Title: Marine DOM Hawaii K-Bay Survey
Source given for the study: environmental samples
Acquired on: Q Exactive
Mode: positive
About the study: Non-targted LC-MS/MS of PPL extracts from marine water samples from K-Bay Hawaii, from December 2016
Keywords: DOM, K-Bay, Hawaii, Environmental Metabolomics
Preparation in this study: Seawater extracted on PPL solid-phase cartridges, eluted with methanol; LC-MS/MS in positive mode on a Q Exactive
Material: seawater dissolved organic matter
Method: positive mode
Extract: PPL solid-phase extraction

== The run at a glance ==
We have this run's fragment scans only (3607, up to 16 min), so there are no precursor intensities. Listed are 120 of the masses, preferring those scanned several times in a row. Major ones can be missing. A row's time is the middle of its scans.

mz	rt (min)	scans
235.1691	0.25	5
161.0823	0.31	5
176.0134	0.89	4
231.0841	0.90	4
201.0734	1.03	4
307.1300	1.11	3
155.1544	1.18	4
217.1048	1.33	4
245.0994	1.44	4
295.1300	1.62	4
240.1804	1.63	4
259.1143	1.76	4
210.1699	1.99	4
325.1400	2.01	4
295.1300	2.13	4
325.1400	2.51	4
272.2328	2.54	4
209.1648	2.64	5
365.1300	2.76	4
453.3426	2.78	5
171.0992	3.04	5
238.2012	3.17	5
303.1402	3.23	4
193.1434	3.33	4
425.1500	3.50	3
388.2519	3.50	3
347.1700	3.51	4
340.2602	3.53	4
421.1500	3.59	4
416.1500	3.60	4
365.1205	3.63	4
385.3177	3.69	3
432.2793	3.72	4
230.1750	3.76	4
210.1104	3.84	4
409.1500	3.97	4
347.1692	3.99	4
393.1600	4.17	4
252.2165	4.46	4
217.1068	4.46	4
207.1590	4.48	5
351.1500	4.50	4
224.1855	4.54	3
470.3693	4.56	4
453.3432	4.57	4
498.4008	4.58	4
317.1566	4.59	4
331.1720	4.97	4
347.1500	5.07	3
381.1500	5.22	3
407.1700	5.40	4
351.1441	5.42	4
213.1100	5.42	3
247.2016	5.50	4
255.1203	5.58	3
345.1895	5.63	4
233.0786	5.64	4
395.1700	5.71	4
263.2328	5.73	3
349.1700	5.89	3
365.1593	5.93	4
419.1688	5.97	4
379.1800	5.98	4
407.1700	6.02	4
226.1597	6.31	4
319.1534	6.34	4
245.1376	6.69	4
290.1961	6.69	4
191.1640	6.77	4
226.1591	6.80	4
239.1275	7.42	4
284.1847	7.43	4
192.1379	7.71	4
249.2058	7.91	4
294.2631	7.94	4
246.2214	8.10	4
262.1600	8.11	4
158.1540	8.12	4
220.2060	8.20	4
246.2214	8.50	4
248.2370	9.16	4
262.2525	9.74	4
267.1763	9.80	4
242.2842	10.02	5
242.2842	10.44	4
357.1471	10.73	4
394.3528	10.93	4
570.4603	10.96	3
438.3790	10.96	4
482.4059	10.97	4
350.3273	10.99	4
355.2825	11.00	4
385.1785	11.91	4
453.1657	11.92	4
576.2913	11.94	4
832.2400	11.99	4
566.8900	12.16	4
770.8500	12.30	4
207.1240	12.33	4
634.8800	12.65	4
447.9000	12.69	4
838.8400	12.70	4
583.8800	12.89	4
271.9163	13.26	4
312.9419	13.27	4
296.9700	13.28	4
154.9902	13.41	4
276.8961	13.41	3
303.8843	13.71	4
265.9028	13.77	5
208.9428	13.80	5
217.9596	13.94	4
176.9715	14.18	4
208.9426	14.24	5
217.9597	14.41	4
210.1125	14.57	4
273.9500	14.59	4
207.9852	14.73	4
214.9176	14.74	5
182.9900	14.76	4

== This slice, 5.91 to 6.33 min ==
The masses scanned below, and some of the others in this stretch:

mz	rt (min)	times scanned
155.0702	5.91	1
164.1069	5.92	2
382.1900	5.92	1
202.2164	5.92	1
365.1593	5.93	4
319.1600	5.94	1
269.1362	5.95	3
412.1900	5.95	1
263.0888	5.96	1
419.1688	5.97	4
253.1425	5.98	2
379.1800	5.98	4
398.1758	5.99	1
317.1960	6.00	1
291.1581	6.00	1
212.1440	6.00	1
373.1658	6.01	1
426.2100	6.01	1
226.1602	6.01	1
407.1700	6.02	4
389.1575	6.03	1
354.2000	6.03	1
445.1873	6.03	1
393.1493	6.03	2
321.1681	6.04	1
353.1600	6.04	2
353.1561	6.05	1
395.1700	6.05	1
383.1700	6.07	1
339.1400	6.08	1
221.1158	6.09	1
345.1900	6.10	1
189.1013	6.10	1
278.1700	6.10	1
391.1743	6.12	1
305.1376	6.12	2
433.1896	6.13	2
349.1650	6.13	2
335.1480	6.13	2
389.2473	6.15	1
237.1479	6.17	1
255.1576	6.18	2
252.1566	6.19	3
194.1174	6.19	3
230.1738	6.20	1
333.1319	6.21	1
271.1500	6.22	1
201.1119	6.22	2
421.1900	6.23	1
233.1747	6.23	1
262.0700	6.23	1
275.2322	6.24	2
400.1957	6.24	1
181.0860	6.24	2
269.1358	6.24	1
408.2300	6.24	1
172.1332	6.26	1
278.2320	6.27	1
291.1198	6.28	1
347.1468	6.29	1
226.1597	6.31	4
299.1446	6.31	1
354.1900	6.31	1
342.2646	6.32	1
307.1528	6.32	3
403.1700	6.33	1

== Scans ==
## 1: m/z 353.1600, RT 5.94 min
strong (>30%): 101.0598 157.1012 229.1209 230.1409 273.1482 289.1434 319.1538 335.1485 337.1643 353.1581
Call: Probably not a sample metabolite as such: calcium adduct ion, CaC12H29N2O7+. (p = 0.67)

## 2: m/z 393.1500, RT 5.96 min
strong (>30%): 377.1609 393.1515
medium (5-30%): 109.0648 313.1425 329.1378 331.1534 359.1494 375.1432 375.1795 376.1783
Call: Likely metal adduct ion. (p = 0.66)

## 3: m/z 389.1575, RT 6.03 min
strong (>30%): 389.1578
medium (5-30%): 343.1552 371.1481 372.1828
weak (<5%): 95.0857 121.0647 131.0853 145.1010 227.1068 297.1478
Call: Tentative composition C21H25O7+. This scan alone may not settle the call. (p = 0.78).
Peak formulas, by exact mass:
  389.1578 C21H25O7+ (precursor)
  371.1481 C21H23O6+
  343.1552 C20H23O5+
  297.1478 C19H21O3+
  227.1068 C15H15O2+
  145.1010 C11H13+
  131.0853 C10H11+
  121.0647 C8H9O+
  95.0857 C7H11+

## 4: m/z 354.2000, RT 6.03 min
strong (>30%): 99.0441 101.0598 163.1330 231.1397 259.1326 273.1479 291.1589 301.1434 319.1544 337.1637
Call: Low-mass fragments fit 163.1330 C8H19O3+. No confident formula. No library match.

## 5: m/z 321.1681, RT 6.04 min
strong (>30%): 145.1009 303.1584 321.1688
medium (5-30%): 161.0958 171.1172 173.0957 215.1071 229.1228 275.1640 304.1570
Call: Tentative composition C18H25O5+. (p = 0.80).
Peak formulas, by exact mass:
  321.1688 C18H25O5+ (precursor)
  303.1584 C18H23O4+
  275.1640 C17H23O3+
  229.1228 C15H17O2+
  215.1071 C14H15O2+
  173.0957 C12H13O+
  171.1172 C13H15+
  161.0958 C11H13O+
  145.1009 C11H13+

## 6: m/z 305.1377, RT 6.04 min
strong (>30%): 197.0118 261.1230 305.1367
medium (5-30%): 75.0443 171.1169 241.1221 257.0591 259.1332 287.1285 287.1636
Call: Tentative composition C17H21O5+. (p = 0.72).
Peak formulas, by exact mass:
  305.1367 C17H21O5+ (precursor)
  287.1285 C17H19O4+
  259.1332 C16H19O3+
  241.1221 C16H17O2+
  171.1169 C13H15+
  75.0443 C3H7O2+

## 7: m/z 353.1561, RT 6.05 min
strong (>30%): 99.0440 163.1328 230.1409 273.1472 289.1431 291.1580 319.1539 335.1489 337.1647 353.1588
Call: Tentative composition C16H26NaO7+. This ion alone may not settle the call. (p = 0.61).
Peak formulas, by exact mass:
  353.1588 C16H26NaO7+ (precursor)
  335.1489 C16H24NaO6+
  291.1580 C15H24NaO4+
  289.1431 C15H22NaO4+
  273.1472 C15H22NaO3+
  163.1328 C8H19O3+
  99.0440 C5H7O2+

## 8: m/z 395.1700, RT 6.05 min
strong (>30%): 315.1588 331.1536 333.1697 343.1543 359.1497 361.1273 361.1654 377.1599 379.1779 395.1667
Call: Mass differences fit H2O to 377.1599, 2 H2O to 359.1497, CH2O2 + H2O to 331.1536. Tentative formulas, best first: C20H27O8+ 0.85. The first would be C20H26O8 as [M+H]+. If C20H27O8+: fragment formulas: 377.1599 C20H25O7+, 361.1273 C19H21O7+, 359.1497 C20H23O6+, 333.1697 C19H25O5+, 331.1536 C19H23O5+, 315.1588 C19H23O4+. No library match.

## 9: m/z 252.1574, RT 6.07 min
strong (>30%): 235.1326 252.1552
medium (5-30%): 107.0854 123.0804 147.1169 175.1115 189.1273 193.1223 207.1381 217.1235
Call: Tentative formulas, best first: C14H22NO3+ 0.61. If C14H22NO3+: assigned product ions: 235.1326 C14H19O3+, 217.1235 C14H17O2+, 207.1381 C13H19O2+, 193.1223 C12H17O2+, 189.1273 C13H17O+, 175.1115 C12H15O+, 147.1169 C11H15+, 123.0804 C8H11O+, 107.0854 C8H11+. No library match.

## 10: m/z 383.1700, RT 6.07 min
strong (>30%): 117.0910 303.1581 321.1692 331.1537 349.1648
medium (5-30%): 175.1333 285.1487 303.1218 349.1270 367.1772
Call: Tentative composition C19H27O8+. (p = 0.66).
Peak formulas, by exact mass:
  349.1270 C18H21O7+
  321.1692 C18H25O5+
  303.1581 C18H23O4+
  303.1218 C17H19O5+
  285.1487 C18H21O3+
  175.1333 C9H19O3+
  117.0910 C6H13O2+

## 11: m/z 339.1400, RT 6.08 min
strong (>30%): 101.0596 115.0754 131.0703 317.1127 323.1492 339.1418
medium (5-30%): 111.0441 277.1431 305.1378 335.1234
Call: No confident formula. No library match.

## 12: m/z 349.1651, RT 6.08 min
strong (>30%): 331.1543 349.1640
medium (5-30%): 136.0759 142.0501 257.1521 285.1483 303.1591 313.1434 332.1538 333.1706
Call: Ion formula C19H25O6+; adduct and structure open. (p = 1.00).
Peak formulas, by exact mass:
  349.1640 C19H25O6+ (precursor)
  331.1543 C19H23O5+
  313.1434 C19H21O4+
  303.1591 C18H23O4+
  285.1483 C18H21O3+
  257.1521 C17H21O2+

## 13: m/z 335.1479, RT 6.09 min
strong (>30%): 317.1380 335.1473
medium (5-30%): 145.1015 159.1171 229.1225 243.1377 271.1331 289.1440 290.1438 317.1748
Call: C18H23O6+; most likely C18H22O6 as [M+H]+. No structure assigned. (p = 0.72).
Peak formulas, by exact mass:
  335.1473 C18H23O6+ (precursor)
  317.1380 C18H21O5+
  289.1440 C17H21O4+
  271.1331 C17H19O3+
  243.1377 C16H19O2+
  229.1225 C15H17O2+
  159.1171 C12H15+
  145.1015 C11H13+

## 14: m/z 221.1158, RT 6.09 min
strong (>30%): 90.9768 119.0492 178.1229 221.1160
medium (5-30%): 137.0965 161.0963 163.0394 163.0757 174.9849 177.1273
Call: Tentative composition C13H17O3+. This scan alone may not settle the call. (p = 0.82).
Peak formulas, by exact mass:
  221.1160 C13H17O3+ (precursor)
  177.1273 C12H17O+
  163.0757 C10H11O2+
  163.0394 C9H7O3+
  161.0963 C11H13O+
  137.0965 C9H13O+
  119.0492 C8H7O+

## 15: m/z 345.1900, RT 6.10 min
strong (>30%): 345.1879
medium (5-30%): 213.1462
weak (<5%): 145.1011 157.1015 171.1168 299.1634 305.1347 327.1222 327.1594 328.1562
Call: Low-mass fragments fit 171.1168 C13H15+, 157.1015 C12H13+, 145.1011 C11H13+. No confident formula. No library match.

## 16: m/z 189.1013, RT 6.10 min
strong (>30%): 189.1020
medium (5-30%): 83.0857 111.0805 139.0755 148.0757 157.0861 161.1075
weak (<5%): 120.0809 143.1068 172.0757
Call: Ion formula C11H13N2O+; adduct and structure open. (p = 1.00).
Peak formulas, by exact mass:
  189.1020 C11H13N2O+ (precursor)
  172.0757 C11H10NO+
  161.1075 C10H13N2+
  148.0757 C9H10NO+
  120.0809 C8H10N+
  111.0805 C7H11O+

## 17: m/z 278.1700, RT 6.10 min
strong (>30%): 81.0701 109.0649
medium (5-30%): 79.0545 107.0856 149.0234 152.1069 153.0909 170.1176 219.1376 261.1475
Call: Tentative formulas, best first: C11H24N3O5+ 0.88. The first would be C11H23N3O5 as [M+H]+. If C11H24N3O5+: fragment formulas: 170.1176 C9H16NO2+, 153.0909 C9H13O2+, 152.1069 C9H14NO+, 149.0234 C8H5O3+, 109.0649 C7H9O+, 107.0856 C8H11+, 81.0701 C6H9+, 79.0545 C6H7+. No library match.

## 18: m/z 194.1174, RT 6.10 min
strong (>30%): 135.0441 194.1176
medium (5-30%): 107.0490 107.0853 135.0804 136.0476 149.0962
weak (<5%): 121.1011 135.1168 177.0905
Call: Ion formula C11H16NO2+; adduct and structure open. (p = 0.99).
Peak formulas, by exact mass:
  194.1176 C11H16NO2+ (precursor)
  177.0905 C11H13O2+
  149.0962 C10H13O+
  135.1168 C10H15+
  135.0804 C9H11O+
  135.0441 C8H7O2+
  121.1011 C9H13+
  107.0853 C8H11+
  107.0490 C7H7O+

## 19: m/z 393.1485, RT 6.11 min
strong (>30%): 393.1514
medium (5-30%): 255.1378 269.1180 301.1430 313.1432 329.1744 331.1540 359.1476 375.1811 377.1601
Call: Likely metal adduct ion. (p = 0.66)

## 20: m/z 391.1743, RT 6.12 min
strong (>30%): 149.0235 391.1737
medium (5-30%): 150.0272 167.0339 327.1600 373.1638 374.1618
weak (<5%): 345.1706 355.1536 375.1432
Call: C21H27O7+; most likely C21H26O7 as [M+H]+. No structure assigned. (p = 0.79).
Peak formulas, by exact mass:
  391.1737 C21H27O7+ (precursor)
  375.1432 C20H23O7+
  373.1638 C21H25O6+
  355.1536 C21H23O5+
  345.1706 C20H25O5+
  327.1600 C20H23O4+
  167.0339 C8H7O4+
  149.0235 C8H5O3+

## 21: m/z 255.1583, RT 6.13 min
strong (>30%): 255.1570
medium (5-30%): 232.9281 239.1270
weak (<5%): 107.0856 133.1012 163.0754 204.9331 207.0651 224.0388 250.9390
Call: Low-mass fragments fit 133.1012 C10H13+, 107.0856 C8H11+. No confident formula. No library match.

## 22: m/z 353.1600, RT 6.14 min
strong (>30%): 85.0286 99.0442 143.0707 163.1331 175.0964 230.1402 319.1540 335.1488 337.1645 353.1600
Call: Tentative composition C18H25O7+. This scan alone may not settle the call. (p = 0.59).
Peak formulas, by exact mass:
  353.1600 C18H25O7+ (precursor)
  335.1488 C18H23O6+
  175.0964 C8H15O4+
  163.1331 C8H19O3+
  143.0707 C7H11O3+
  99.0442 C5H7O2+
  85.0286 C4H5O2+

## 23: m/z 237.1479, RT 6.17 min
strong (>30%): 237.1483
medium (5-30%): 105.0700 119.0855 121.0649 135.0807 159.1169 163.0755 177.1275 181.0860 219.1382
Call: Ion formula C14H21O3+; adduct and structure open. (p = 1.00).
Peak formulas, by exact mass:
  237.1483 C14H21O3+ (precursor)
  219.1382 C14H19O2+
  181.0860 C10H13O3+
  177.1275 C12H17O+
  163.0755 C10H11O2+
  159.1169 C12H15+
  135.0807 C9H11O+
  121.0649 C8H9O+
  119.0855 C9H11+
  105.0700 C8H9+

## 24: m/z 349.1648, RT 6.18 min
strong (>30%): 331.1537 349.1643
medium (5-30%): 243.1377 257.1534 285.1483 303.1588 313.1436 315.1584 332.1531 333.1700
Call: C19H25O6+; most likely C19H24O6 as [M+H]+. No structure assigned. (p = 0.84).
Peak formulas, by exact mass:
  349.1643 C19H25O6+ (precursor)
  331.1537 C19H23O5+
  313.1436 C19H21O4+
  303.1588 C18H23O4+
  285.1483 C18H21O3+
  257.1534 C17H21O2+
  243.1377 C16H19O2+

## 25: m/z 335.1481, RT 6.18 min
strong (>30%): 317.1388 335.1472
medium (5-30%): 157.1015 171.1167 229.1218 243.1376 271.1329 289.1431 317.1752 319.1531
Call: C18H23O6+; most likely C18H22O6 as [M+H]+. No structure assigned. (p = 0.71).
Peak formulas, by exact mass:
  335.1472 C18H23O6+ (precursor)
  317.1388 C18H21O5+
  289.1431 C17H21O4+
  271.1329 C17H19O3+
  243.1376 C16H19O2+
  229.1218 C15H17O2+
  171.1167 C13H15+
  157.1015 C12H13+

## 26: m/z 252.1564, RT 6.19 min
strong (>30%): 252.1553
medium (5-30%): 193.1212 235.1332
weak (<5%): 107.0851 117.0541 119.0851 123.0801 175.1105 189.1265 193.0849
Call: Ion formula C12H23NNaO3+; adduct and structure open. This ion alone may not settle the call. (p = 0.92).
Peak formulas, by exact mass:
  252.1553 C12H23NNaO3+ (precursor)
  193.0849 C9H14NaO3+
  175.1105 C10H16NaO+
  123.0801 C8H11O+
  119.0851 C9H11+
  117.0541 C5H9O3+
  107.0851 C8H11+

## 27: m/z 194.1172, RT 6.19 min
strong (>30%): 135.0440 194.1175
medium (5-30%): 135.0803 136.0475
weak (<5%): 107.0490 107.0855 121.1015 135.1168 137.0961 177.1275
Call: Ion formula C11H16NO2+; adduct and structure open. (p = 0.99).
Peak formulas, by exact mass:
  194.1175 C11H16NO2+ (precursor)
  137.0961 C9H13O+
  135.1168 C10H15+
  135.0803 C9H11O+
  135.0440 C8H7O2+
  121.1015 C9H13+
  107.0855 C8H11+
  107.0490 C7H7O+

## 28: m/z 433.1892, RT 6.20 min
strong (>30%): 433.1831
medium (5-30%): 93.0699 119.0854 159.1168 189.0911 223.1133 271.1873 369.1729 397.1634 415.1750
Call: Mass differences fit CH2O2 + H2O to 369.1729. Low-mass fragments fit 159.1168 C12H15+, 119.0854 C9H11+, 93.0699 C7H9+. No confident formula. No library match.

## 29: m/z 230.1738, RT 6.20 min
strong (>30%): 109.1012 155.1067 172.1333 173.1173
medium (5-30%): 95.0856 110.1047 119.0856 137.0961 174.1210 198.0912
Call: Ion formula C12H24NO3+; adduct and structure open. (p = 0.94).
Peak formulas, by exact mass:
  173.1173 C9H17O3+
  172.1333 C9H18NO2+
  155.1067 C9H15O2+
  137.0961 C9H13O+
  119.0856 C9H11+
  109.1012 C8H13+
  95.0856 C7H11+

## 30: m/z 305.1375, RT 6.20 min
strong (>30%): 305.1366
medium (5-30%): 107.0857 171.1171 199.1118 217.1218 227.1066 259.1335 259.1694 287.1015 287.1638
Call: Tentative composition C17H21O5+. (p = 0.79).
Peak formulas, by exact mass:
  305.1366 C17H21O5+ (precursor)
  259.1335 C16H19O3+
  227.1066 C15H15O2+
  217.1218 C14H17O2+
  199.1118 C14H15O+
  171.1171 C13H15+
  107.0857 C8H11+

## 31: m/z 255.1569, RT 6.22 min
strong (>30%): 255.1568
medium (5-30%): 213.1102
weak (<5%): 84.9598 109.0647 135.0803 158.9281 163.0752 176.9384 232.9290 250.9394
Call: Mass differences fit C3H6 to 213.1102. No confident formula. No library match.

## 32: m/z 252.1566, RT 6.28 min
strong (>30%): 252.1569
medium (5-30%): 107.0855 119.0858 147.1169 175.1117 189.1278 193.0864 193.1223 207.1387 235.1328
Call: Tentative composition C12H23NNaO3+. This ion alone may not settle the call. (p = 0.89).
Peak formulas, by exact mass:
  252.1569 C12H23NNaO3+ (precursor)
  193.1223 C12H17O2+
  175.1117 C12H15O+
  147.1169 C11H15+
  119.0858 C9H11+
  107.0855 C8H11+

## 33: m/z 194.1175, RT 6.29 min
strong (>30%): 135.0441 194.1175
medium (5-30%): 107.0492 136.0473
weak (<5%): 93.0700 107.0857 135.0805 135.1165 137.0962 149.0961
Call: Ion formula C11H16NO2+; adduct and structure open. (p = 0.99).
Peak formulas, by exact mass:
  194.1175 C11H16NO2+ (precursor)
  149.0961 C10H13O+
  137.0962 C9H13O+
  135.1165 C10H15+
  135.0805 C9H11O+
  135.0441 C8H7O2+
  107.0857 C8H11+
  107.0492 C7H7O+
  93.0700 C7H9+

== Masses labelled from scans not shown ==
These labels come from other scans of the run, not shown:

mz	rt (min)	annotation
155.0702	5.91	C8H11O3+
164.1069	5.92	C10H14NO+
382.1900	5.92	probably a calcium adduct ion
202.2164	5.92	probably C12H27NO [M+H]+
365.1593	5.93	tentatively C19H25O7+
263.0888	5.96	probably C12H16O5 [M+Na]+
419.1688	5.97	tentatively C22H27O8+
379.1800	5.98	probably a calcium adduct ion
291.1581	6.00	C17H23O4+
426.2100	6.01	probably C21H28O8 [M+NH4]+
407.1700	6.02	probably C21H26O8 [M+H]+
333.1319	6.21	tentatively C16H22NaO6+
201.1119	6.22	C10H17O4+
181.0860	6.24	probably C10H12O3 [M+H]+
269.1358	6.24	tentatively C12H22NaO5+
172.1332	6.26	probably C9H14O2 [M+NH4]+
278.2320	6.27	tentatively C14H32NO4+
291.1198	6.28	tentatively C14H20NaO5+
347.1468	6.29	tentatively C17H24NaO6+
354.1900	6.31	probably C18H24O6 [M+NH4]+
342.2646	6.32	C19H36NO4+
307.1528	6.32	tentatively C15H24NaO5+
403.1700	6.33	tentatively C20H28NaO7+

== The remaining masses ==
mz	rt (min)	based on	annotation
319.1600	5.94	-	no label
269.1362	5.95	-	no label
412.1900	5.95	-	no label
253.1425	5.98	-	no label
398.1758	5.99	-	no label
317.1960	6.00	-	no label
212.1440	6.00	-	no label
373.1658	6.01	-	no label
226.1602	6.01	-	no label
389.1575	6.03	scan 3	tentatively C21H25O7+
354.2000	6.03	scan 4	no label
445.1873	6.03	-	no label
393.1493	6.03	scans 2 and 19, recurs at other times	probably a metal adduct ion (perhaps background, or a peak's tail)
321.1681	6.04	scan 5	tentatively C18H25O5+
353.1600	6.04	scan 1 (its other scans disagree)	probably a calcium adduct ion
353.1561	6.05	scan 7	tentatively C16H26NaO7+
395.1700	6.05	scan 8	no label
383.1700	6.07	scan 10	tentatively C19H27O8+
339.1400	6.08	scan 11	no label
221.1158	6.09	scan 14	tentatively C13H17O3+
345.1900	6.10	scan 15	no label
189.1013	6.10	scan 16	C11H13N2O+
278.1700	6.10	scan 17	no label
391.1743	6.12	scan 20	probably C21H26O7 [M+H]+
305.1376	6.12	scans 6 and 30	tentatively C17H21O5+
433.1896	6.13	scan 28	no label
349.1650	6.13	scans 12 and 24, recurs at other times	probably C19H24O6 [M+H]+ (perhaps background, or a peak's tail)
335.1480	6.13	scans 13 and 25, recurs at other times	probably C18H22O6 [M+H]+ (perhaps background, or a peak's tail)
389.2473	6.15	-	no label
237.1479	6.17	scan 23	C14H21O3+
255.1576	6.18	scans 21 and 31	no label
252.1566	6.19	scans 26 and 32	probably C12H23NNaO3+
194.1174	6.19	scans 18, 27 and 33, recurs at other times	C11H16NO2+ (perhaps background, or a peak's tail)
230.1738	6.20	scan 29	C12H24NO3+
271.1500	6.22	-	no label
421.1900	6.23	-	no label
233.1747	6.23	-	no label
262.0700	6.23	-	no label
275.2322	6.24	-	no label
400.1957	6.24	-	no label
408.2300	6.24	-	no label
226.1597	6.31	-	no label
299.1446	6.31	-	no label